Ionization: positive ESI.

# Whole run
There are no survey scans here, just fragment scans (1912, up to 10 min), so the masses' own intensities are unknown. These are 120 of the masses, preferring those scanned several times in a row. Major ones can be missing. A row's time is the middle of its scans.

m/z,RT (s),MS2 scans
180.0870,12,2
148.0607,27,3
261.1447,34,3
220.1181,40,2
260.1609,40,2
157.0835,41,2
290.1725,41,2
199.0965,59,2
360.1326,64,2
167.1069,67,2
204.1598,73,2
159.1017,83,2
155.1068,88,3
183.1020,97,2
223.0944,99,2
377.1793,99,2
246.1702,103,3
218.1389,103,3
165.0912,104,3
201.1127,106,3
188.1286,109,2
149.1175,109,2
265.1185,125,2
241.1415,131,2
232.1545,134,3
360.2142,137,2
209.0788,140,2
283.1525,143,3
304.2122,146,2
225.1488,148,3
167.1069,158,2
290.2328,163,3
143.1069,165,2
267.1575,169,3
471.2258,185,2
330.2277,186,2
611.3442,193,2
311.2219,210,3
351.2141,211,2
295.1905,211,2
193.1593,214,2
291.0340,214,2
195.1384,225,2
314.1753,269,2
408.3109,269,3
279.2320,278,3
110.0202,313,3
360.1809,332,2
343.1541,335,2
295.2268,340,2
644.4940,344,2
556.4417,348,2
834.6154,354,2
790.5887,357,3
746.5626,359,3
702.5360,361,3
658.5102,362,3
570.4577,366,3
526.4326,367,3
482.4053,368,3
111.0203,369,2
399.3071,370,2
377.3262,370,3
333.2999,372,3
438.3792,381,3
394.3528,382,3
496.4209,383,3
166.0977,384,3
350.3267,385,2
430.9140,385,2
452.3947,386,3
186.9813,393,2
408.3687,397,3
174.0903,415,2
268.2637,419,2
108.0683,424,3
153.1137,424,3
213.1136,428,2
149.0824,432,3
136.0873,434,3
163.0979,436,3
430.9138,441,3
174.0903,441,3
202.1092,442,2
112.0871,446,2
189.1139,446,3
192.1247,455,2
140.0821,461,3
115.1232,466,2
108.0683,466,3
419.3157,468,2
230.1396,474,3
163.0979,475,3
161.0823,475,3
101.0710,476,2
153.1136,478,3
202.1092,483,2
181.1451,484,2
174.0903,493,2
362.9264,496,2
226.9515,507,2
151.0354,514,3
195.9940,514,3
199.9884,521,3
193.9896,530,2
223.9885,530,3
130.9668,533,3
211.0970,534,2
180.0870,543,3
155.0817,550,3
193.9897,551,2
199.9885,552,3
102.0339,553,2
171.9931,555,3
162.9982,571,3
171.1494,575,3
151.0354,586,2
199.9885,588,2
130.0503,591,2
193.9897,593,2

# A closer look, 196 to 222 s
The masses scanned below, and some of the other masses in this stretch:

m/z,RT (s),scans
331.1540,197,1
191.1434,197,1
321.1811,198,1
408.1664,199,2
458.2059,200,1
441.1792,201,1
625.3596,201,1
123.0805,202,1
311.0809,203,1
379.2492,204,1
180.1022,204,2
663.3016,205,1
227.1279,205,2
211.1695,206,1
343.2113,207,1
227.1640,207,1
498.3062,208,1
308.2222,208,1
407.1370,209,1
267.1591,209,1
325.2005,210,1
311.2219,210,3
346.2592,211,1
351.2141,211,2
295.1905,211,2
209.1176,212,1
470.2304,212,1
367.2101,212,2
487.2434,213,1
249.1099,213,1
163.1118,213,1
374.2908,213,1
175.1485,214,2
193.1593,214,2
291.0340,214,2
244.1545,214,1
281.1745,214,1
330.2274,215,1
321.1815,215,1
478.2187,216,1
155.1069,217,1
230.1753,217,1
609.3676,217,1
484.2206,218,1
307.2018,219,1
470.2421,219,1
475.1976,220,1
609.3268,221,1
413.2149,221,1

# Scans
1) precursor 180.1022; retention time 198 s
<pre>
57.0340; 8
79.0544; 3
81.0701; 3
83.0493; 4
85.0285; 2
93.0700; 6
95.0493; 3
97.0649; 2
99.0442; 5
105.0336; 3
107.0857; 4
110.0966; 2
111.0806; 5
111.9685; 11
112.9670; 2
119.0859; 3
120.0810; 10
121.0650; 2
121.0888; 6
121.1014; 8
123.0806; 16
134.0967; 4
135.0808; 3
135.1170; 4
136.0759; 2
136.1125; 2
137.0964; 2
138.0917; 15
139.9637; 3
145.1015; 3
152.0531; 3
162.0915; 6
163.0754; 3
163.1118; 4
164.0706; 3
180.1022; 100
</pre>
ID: Composition C10H14NO2+; not identified further. May be an in-source fragment.
Peak assignments: 57.0340 = C3H5O+; 79.0544 = C6H7+; 81.0701 = C6H9+; 83.0493 = C5H7O+; 85.0285 = C4H5O2+; 93.0700 = C7H9+; 95.0493 = C6H7O+; 97.0649 = C6H9O+; 99.0442 = C5H7O2+; 105.0336 = C7H5O+; 107.0857 = C8H11+; 110.0966 = C7H12N+; 111.0806 = C7H11O+; 119.0859 = C9H11+; 120.0810 = C8H10N+; 121.0650 = C8H9O+; 121.0888 = C8H11N+•; 121.1014 = C9H13+; 123.0806 = C8H11O+; 134.0967 = C9H12N+; 135.0808 = C9H11O+; 136.0759 = C8H10NO+; 136.1125 = C9H14N+; 137.0964 = C9H13O+; 138.0917 = C8H12NO+; 162.0915 = C10H12NO+; 163.0754 = C10H11O2+; 164.0706 = C9H10NO2+; 180.1022 = C10H14NO2+ (precursor)

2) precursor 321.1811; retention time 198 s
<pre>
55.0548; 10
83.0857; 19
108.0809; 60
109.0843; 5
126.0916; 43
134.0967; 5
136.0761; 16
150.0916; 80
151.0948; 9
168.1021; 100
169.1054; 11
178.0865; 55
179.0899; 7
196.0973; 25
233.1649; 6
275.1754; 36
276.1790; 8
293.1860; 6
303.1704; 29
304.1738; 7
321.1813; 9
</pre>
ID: Composition C17H25N2O4+; not identified further.
Peak assignments: 55.0548 = C4H7+; 83.0857 = C6H11+; 108.0809 = C7H10N+; 126.0916 = C7H12NO+; 134.0967 = C9H12N+; 136.0761 = C8H10NO+; 150.0916 = C9H12NO+; 168.1021 = C9H14NO2+; 178.0865 = C10H12NO2+; 196.0973 = C10H14NO3+; 233.1649 = C14H21N2O+; 275.1754 = C16H23N2O2+; 293.1860 = C16H25N2O3+; 303.1704 = C17H23N2O3+; 321.1813 = C17H25N2O4+ (precursor)

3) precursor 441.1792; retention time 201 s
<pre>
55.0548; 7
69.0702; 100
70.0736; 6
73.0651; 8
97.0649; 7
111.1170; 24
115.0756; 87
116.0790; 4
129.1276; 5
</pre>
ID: Low-mass fragments fit 115.0756 C6H11O2+, 111.1170 C8H15+, 97.0649 C6H9O+, 73.0651 C4H9O+, 69.0702 C5H9+, 55.0548 C4H7+. Tentative formulas, best first: C21H30ClN2O6+ 0.15. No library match.

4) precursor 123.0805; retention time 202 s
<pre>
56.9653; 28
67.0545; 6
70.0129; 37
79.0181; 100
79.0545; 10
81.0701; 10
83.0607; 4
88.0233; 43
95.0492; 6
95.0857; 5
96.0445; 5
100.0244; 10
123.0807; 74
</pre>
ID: C8H11O+; most likely C8H10O as [M+H]+. No structure assigned.
Peak assignments: 67.0545 = C5H7+; 79.0181 = C5H3O+; 79.0545 = C6H7+; 81.0701 = C6H9+; 95.0492 = C6H7O+; 95.0857 = C7H11+; 123.0807 = C8H11O+ (precursor)

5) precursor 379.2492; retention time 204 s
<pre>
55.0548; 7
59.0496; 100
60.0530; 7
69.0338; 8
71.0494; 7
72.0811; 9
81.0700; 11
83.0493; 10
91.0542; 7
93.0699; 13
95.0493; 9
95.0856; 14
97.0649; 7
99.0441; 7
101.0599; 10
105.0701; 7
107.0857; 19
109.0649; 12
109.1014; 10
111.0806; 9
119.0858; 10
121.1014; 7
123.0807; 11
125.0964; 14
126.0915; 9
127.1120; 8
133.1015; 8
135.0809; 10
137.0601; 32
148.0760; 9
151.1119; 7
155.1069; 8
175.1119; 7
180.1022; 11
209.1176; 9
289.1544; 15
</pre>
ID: Ion formula probably C22H35O5+.
Peak assignments: 55.0548 = C4H7+; 59.0496 = C3H7O+; 69.0338 = C4H5O+; 71.0494 = C4H7O+; 81.0700 = C6H9+; 83.0493 = C5H7O+; 91.0542 = C7H7+; 93.0699 = C7H9+; 95.0493 = C6H7O+; 95.0856 = C7H11+; 97.0649 = C6H9O+; 99.0441 = C5H7O2+; 101.0599 = C5H9O2+; 105.0701 = C8H9+; 107.0857 = C8H11+; 109.0649 = C7H9O+; 109.1014 = C8H13+; 111.0806 = C7H11O+; 119.0858 = C9H11+; 121.1014 = C9H13+; 123.0807 = C8H11O+; 125.0964 = C8H13O+; 127.1120 = C8H15O+; 133.1015 = C10H13+; 135.0809 = C9H11O+; 137.0601 = C8H9O2+; 151.1119 = C10H15O+; 155.1069 = C9H15O2+; 175.1119 = C12H15O+; 209.1176 = C12H17O3+

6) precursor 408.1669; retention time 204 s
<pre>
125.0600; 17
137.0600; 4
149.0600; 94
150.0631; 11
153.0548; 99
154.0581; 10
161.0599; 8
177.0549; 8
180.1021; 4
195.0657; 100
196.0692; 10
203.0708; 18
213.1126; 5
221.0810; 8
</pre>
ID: C20H26NO8+; most likely C20H22O8 as [M+NH4]+. No structure assigned.
Peak assignments: 125.0600 = C7H9O2+; 137.0600 = C8H9O2+; 149.0600 = C9H9O2+; 153.0548 = C8H9O3+; 161.0599 = C10H9O2+; 177.0549 = C10H9O3+; 180.1021 = C10H14NO2+; 195.0657 = C10H11O4+; 203.0708 = C12H11O3+; 213.1126 = C11H17O4+; 221.0810 = C12H13O4+

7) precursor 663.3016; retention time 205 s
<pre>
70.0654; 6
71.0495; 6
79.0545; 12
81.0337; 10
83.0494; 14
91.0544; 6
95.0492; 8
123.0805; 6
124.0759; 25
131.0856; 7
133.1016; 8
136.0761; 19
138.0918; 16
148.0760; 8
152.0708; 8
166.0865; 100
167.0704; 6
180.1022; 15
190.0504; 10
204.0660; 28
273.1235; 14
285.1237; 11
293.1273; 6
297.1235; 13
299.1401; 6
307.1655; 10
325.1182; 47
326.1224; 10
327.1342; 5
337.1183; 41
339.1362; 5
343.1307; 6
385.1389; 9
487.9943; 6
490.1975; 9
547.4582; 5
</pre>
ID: C35H43N4O9+; most likely C35H42N4O9 as [M+H]+. No structure assigned.
Possible structures for C35H42N4O9 [M+H]+ (probability): COC(=O)C1C(=O)c2c([nH]c(Cc3[nH]c(C=O)c(C)c3CCO)c2C)C1c1[nH]c(CC2NC(=O)C(CCO)=C2C)c(C)c1CCC(=O)O (in silico) 0.13; CC(=O)CCc1c(C2c3[nH]c(Cc4[nH]c(C=O)c(C)c4CCO)c(C)c3C(=O)C2C(=O)O)[nH]c(CC2NC(=O)C(C(O)CO)=C2C)c1C 0.03; none of these 0.84
Peak assignments: 70.0654 = C4H8N+; 71.0495 = C4H7O+; 79.0545 = C6H7+; 81.0337 = C5H5O+; 83.0494 = C5H7O+; 91.0544 = C7H7+; 95.0492 = C6H7O+; 123.0805 = C8H11O+; 124.0759 = C7H10NO+; 131.0856 = C10H11+; 133.1016 = C10H13+; 136.0761 = C8H10NO+; 138.0918 = C8H12NO+; 148.0760 = C9H10NO+; 152.0708 = C8H10NO2+; 166.0865 = C9H12NO2+; 167.0704 = C9H11O3+; 180.1022 = C10H14NO2+; 190.0504 = C10H8NO3+; 204.0660 = C11H10NO3+; 273.1235 = C15H17N2O3+; 285.1237 = C16H17N2O3+; 297.1235 = C17H17N2O3+; 299.1401 = C17H19N2O3+; 307.1655 = C16H23N2O4+; 325.1182 = C18H17N2O4+; 327.1342 = C18H19N2O4+; 337.1183 = C19H17N2O4+; 343.1307 = C18H19N2O5+; 385.1389 = C20H21N2O6+; 490.1975 = C27H28N3O6+

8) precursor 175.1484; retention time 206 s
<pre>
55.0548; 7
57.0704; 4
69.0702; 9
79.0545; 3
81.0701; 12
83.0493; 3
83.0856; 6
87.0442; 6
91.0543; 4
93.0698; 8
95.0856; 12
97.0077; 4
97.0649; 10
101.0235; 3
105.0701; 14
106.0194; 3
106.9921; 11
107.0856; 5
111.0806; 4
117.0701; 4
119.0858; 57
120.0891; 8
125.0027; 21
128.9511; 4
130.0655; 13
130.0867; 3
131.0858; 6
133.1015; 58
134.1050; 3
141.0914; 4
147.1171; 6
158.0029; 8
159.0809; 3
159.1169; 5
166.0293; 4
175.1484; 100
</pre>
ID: Composition C13H19+; not identified further.
Peak assignments: 55.0548 = C4H7+; 57.0704 = C4H9+; 69.0702 = C5H9+; 79.0545 = C6H7+; 81.0701 = C6H9+; 83.0856 = C6H11+; 91.0543 = C7H7+; 93.0698 = C7H9+; 95.0856 = C7H11+; 105.0701 = C8H9+; 107.0856 = C8H11+; 117.0701 = C9H9+; 119.0858 = C9H11+; 131.0858 = C10H11+; 133.1015 = C10H13+; 147.1171 = C11H15+; 159.1169 = C12H15+; 175.1484 = C13H19+ (precursor)

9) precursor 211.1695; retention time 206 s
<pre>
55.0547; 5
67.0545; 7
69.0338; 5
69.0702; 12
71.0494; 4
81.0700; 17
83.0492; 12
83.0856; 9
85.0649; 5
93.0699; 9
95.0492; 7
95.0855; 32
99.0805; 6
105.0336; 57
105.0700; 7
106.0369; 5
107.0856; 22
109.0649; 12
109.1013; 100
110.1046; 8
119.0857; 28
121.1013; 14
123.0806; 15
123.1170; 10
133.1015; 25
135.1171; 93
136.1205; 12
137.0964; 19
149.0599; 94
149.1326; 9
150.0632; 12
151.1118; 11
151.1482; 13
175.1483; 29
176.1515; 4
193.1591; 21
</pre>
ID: C13H23O2+; most likely C13H22O2 as [M+H]+. No structure assigned.
Peak assignments: 55.0547 = C4H7+; 67.0545 = C5H7+; 69.0338 = C4H5O+; 69.0702 = C5H9+; 71.0494 = C4H7O+; 81.0700 = C6H9+; 83.0492 = C5H7O+; 83.0856 = C6H11+; 85.0649 = C5H9O+; 93.0699 = C7H9+; 95.0492 = C6H7O+; 95.0855 = C7H11+; 99.0805 = C6H11O+; 105.0700 = C8H9+; 107.0856 = C8H11+; 109.0649 = C7H9O+; 109.1013 = C8H13+; 121.1013 = C9H13+; 123.0806 = C8H11O+; 123.1170 = C9H15+; 133.1015 = C10H13+; 135.1171 = C10H15+; 137.0964 = C9H13O+; 149.1326 = C11H17+; 151.1118 = C10H15O+; 151.1482 = C11H19+; 175.1483 = C13H19+; 193.1591 = C13H21O+

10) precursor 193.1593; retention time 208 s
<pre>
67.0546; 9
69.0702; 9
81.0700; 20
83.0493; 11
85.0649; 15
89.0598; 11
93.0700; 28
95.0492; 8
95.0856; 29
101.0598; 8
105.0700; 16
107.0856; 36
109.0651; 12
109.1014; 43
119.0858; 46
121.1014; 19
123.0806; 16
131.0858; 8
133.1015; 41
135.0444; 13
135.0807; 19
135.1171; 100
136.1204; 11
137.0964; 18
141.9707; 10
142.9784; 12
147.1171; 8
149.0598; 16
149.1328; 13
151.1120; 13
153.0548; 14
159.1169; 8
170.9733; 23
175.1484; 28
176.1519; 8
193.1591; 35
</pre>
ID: Composition C13H21O+; not identified further.
Peak assignments: 67.0546 = C5H7+; 69.0702 = C5H9+; 81.0700 = C6H9+; 83.0493 = C5H7O+; 85.0649 = C5H9O+; 93.0700 = C7H9+; 95.0492 = C6H7O+; 95.0856 = C7H11+; 105.0700 = C8H9+; 107.0856 = C8H11+; 109.0651 = C7H9O+; 109.1014 = C8H13+; 119.0858 = C9H11+; 121.1014 = C9H13+; 123.0806 = C8H11O+; 131.0858 = C10H11+; 133.1015 = C10H13+; 135.0807 = C9H11O+; 135.1171 = C10H15+; 137.0964 = C9H13O+; 147.1171 = C11H15+; 149.1328 = C11H17+; 151.1120 = C10H15O+; 159.1169 = C12H15+; 175.1484 = C13H19+; 193.1591 = C13H21O+ (precursor)

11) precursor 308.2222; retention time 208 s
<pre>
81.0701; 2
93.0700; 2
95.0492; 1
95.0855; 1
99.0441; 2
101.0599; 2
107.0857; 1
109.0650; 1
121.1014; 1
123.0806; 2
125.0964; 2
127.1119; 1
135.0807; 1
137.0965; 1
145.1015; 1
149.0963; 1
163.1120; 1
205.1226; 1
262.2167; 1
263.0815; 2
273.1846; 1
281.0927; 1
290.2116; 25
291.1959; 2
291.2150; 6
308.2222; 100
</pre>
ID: Composition C18H30NO3+; not identified further.
Peak assignments: 81.0701 = C6H9+; 93.0700 = C7H9+; 95.0492 = C6H7O+; 95.0855 = C7H11+; 99.0441 = C5H7O2+; 101.0599 = C5H9O2+; 107.0857 = C8H11+; 109.0650 = C7H9O+; 121.1014 = C9H13+; 123.0806 = C8H11O+; 125.0964 = C8H13O+; 127.1119 = C8H15O+; 135.0807 = C9H11O+; 137.0965 = C9H13O+; 145.1015 = C11H13+; 149.0963 = C10H13O+; 163.1120 = C11H15O+; 205.1226 = C13H17O2+; 262.2167 = C17H28NO+; 273.1846 = C18H25O2+; 290.2116 = C18H28NO2+; 291.1959 = C18H27O3+; 308.2222 = C18H30NO3+ (precursor)

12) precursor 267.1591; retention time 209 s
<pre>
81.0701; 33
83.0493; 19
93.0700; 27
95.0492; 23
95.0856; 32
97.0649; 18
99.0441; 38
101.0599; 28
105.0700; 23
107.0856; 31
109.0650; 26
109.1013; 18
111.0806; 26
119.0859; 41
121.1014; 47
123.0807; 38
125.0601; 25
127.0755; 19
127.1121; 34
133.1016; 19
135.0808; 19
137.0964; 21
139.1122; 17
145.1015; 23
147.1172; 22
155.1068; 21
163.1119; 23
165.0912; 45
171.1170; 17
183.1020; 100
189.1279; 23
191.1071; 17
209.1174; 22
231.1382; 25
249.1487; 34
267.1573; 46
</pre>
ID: Composition C15H23O4+; not identified further.
Peak assignments: 81.0701 = C6H9+; 83.0493 = C5H7O+; 93.0700 = C7H9+; 95.0492 = C6H7O+; 95.0856 = C7H11+; 97.0649 = C6H9O+; 99.0441 = C5H7O2+; 101.0599 = C5H9O2+; 105.0700 = C8H9+; 107.0856 = C8H11+; 109.0650 = C7H9O+; 109.1013 = C8H13+; 111.0806 = C7H11O+; 119.0859 = C9H11+; 121.1014 = C9H13+; 123.0807 = C8H11O+; 125.0601 = C7H9O2+; 127.0755 = C7H11O2+; 127.1121 = C8H15O+; 133.1016 = C10H13+; 135.0808 = C9H11O+; 137.0964 = C9H13O+; 139.1122 = C9H15O+; 145.1015 = C11H13+; 147.1172 = C11H15+; 155.1068 = C9H15O2+; 163.1119 = C11H15O+; 165.0912 = C10H13O2+; 171.1170 = C13H15+; 183.1020 = C10H15O3+; 189.1279 = C13H17O+; 191.1071 = C12H15O2+; 209.1174 = C12H17O3+; 231.1382 = C15H19O2+; 249.1487 = C15H21O3+; 267.1573 = C15H23O4+ (precursor)

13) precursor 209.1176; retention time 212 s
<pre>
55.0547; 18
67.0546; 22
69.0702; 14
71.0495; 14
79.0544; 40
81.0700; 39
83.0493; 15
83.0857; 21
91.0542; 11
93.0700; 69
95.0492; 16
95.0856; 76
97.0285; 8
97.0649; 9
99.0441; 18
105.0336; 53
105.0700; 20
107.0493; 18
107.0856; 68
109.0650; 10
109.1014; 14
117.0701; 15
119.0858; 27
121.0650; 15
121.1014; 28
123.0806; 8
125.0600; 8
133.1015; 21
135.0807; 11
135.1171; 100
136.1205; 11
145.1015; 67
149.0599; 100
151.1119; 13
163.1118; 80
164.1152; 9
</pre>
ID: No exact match. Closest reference: Dihydroactinidiolide, CC1(C)CCCC2(C)OC(=O)C=C12 ([M+H]+ 181.1223), shifted by +27.9949 (+CO). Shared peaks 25, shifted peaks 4. So [M+H]+ of C12H16O3. The scaffold is a hypothesis.
Peak assignments: 55.0547 = C4H7+; 67.0546 = C5H7+; 69.0702 = C5H9+; 71.0495 = C4H7O+; 79.0544 = C6H7+; 81.0700 = C6H9+; 83.0493 = C5H7O+; 91.0542 = C7H7+; 93.0700 = C7H9+; 95.0492 = C6H7O+; 95.0856 = C7H11+; 97.0285 = C5H5O2+; 97.0649 = C6H9O+; 105.0336 = C7H5O+; 105.0700 = C8H9+; 107.0493 = C7H7O+; 107.0856 = C8H11+; 109.0650 = C7H9O+; 109.1014 = C8H13+; 117.0701 = C9H9+; 119.0858 = C9H11+; 121.0650 = C8H9O+; 121.1014 = C9H13+; 123.0806 = C8H11O+; 125.0600 = C7H9O2+; 135.0807 = C9H11O+; 135.1171 = C10H15+; 145.1015 = C11H13+; 149.0599 = C9H9O2+; 163.1118 = C11H15O+

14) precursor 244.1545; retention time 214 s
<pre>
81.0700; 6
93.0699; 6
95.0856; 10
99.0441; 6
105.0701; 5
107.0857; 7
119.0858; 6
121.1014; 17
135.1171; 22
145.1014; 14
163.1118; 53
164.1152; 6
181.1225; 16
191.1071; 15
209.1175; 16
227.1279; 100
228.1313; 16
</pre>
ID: Composition C12H22NO4+; not identified further.
Peak assignments: 81.0700 = C6H9+; 93.0699 = C7H9+; 95.0856 = C7H11+; 99.0441 = C5H7O2+; 105.0701 = C8H9+; 107.0857 = C8H11+; 119.0858 = C9H11+; 121.1014 = C9H13+; 135.1171 = C10H15+; 145.1014 = C11H13+; 163.1118 = C11H15O+; 181.1225 = C11H17O2+; 191.1071 = C12H15O2+; 209.1175 = C12H17O3+; 227.1279 = C12H19O4+

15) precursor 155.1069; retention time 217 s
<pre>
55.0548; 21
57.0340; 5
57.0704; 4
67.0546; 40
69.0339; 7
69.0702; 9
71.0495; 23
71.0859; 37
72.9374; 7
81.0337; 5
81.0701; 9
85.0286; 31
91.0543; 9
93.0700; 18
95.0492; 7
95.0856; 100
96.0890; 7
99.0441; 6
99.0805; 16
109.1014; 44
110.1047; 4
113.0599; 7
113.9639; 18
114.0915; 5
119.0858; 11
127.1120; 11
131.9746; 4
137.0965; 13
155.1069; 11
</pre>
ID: Composition C9H15O2+; not identified further.
Peak assignments: 55.0548 = C4H7+; 57.0340 = C3H5O+; 57.0704 = C4H9+; 67.0546 = C5H7+; 69.0339 = C4H5O+; 69.0702 = C5H9+; 71.0495 = C4H7O+; 71.0859 = C5H11+; 81.0337 = C5H5O+; 81.0701 = C6H9+; 85.0286 = C4H5O2+; 91.0543 = C7H7+; 93.0700 = C7H9+; 95.0492 = C6H7O+; 95.0856 = C7H11+; 99.0441 = C5H7O2+; 99.0805 = C6H11O+; 109.1014 = C8H13+; 113.0599 = C6H9O2+; 119.0858 = C9H11+; 127.1120 = C8H15O+; 137.0965 = C9H13O+; 155.1069 = C9H15O2+ (precursor)

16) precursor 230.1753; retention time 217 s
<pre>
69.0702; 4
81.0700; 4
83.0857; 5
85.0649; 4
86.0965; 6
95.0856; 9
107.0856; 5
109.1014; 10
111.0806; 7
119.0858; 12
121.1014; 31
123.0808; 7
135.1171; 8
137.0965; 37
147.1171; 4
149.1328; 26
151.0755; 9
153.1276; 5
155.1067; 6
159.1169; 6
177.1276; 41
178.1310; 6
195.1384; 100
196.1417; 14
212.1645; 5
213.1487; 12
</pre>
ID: Composition C12H24NO3+; not identified further. Class: Lactones.
Peak assignments: 69.0702 = C5H9+; 81.0700 = C6H9+; 83.0857 = C6H11+; 85.0649 = C5H9O+; 95.0856 = C7H11+; 107.0856 = C8H11+; 109.1014 = C8H13+; 111.0806 = C7H11O+; 119.0858 = C9H11+; 121.1014 = C9H13+; 123.0808 = C8H11O+; 135.1171 = C10H15+; 137.0965 = C9H13O+; 147.1171 = C11H15+; 149.1328 = C11H17+; 153.1276 = C10H17O+; 155.1067 = C9H15O2+; 159.1169 = C12H15+; 177.1276 = C12H17O+; 195.1384 = C12H19O2+; 212.1645 = C12H22NO2+; 213.1487 = C12H21O3+

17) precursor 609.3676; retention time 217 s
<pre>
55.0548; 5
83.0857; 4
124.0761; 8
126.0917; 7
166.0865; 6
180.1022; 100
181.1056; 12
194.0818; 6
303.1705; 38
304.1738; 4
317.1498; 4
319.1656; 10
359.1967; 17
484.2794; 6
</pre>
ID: Low-mass fragments fit 126.0917 C7H12NO+, 124.0761 C7H10NO+, 55.0548 C4H7+. No confident formula. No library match.

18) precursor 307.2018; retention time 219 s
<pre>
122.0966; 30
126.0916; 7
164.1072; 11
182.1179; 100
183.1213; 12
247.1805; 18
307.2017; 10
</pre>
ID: Ion formula probably C17H27N2O3+.
Peak assignments: 122.0966 = C8H12N+; 126.0916 = C7H12NO+; 164.1072 = C10H14NO+; 182.1179 = C10H16NO2+; 247.1805 = C15H23N2O+; 307.2017 = C17H27N2O3+ (precursor)

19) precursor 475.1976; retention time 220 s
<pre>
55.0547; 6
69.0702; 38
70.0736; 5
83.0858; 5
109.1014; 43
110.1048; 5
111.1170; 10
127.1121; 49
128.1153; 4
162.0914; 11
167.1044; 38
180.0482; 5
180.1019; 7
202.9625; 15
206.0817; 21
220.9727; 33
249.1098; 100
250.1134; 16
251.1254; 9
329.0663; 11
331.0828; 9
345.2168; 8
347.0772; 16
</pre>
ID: Ion formula probably C20H36NaO9S+.
Peak assignments: 55.0547 = C4H7+; 69.0702 = C5H9+; 83.0858 = C6H11+; 109.1014 = C8H13+; 111.1170 = C8H15+; 127.1121 = C8H15O+; 167.1044 = C8H16NaO2+; 202.9625 = C4H4NaO6S+; 220.9727 = C4H6NaO7S+; 249.1098 = C12H18NaO4+; 251.1254 = C12H20NaO4+; 329.0663 = C12H18NaO7S+; 331.0828 = C12H20NaO7S+; 347.0772 = C12H20NaO8S+

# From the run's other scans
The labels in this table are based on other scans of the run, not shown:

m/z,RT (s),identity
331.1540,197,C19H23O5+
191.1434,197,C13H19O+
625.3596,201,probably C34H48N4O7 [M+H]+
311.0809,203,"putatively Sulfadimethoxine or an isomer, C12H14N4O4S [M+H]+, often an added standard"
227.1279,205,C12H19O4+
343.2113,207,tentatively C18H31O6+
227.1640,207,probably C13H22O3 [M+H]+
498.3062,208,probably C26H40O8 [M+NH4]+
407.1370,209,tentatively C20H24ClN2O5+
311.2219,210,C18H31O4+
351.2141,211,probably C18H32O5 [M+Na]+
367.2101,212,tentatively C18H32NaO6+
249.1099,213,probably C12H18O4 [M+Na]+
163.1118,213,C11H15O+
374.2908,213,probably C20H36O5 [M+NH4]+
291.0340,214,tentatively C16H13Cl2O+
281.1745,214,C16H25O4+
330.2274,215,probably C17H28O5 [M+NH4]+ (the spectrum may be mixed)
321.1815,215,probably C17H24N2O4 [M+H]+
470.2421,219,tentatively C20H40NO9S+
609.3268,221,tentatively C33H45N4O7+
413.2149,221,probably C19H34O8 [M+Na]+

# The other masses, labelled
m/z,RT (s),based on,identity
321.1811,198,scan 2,C17H25N2O4+
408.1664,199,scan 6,probably C20H22O8 [M+NH4]+
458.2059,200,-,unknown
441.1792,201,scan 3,unknown
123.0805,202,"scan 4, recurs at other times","probably C8H10O [M+H]+ (perhaps background, or a peak's tail)"
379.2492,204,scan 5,tentatively C22H35O5+
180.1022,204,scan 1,C10H14NO2+
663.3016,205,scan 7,probably C35H42N4O9 [M+H]+
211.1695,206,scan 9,probably C13H22O2 [M+H]+
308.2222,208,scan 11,C18H30NO3+
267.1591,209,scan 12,C15H23O4+
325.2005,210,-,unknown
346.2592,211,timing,probably [M+NH4]+ of the molecule that gives 351.2141 (C18H32O5)
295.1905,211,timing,probably [M+H-H2O]+ of the molecule that gives 330.2274 (C17H28O5)
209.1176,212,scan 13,probably C12H16O3 [M+H]+
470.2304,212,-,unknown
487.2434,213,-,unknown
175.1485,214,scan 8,C13H19+
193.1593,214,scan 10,C13H21O+
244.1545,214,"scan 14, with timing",probably [M+NH4]+ of the molecule that gives 249.1099 (C12H18O4)
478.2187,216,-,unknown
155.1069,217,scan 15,C9H15O2+
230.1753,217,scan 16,C12H24NO3+
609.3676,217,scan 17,unknown
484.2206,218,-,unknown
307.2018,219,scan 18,tentatively C17H27N2O3+
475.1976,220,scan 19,tentatively C20H36NaO9S+

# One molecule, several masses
- At 211 s, 2 masses probably come from one molecule, C18H32O5: 351.2141 [M+Na]+ and 346.2592 [M+NH4]+.
- At 213 s, 2 masses probably come from one molecule, C12H18O4: 249.1099 [M+Na]+ and 244.1545 [M+NH4]+.
- At 215 s, 2 masses probably come from one molecule, C17H28O5: 330.2274 [M+NH4]+ and 295.1905 [M+H-H2O]+.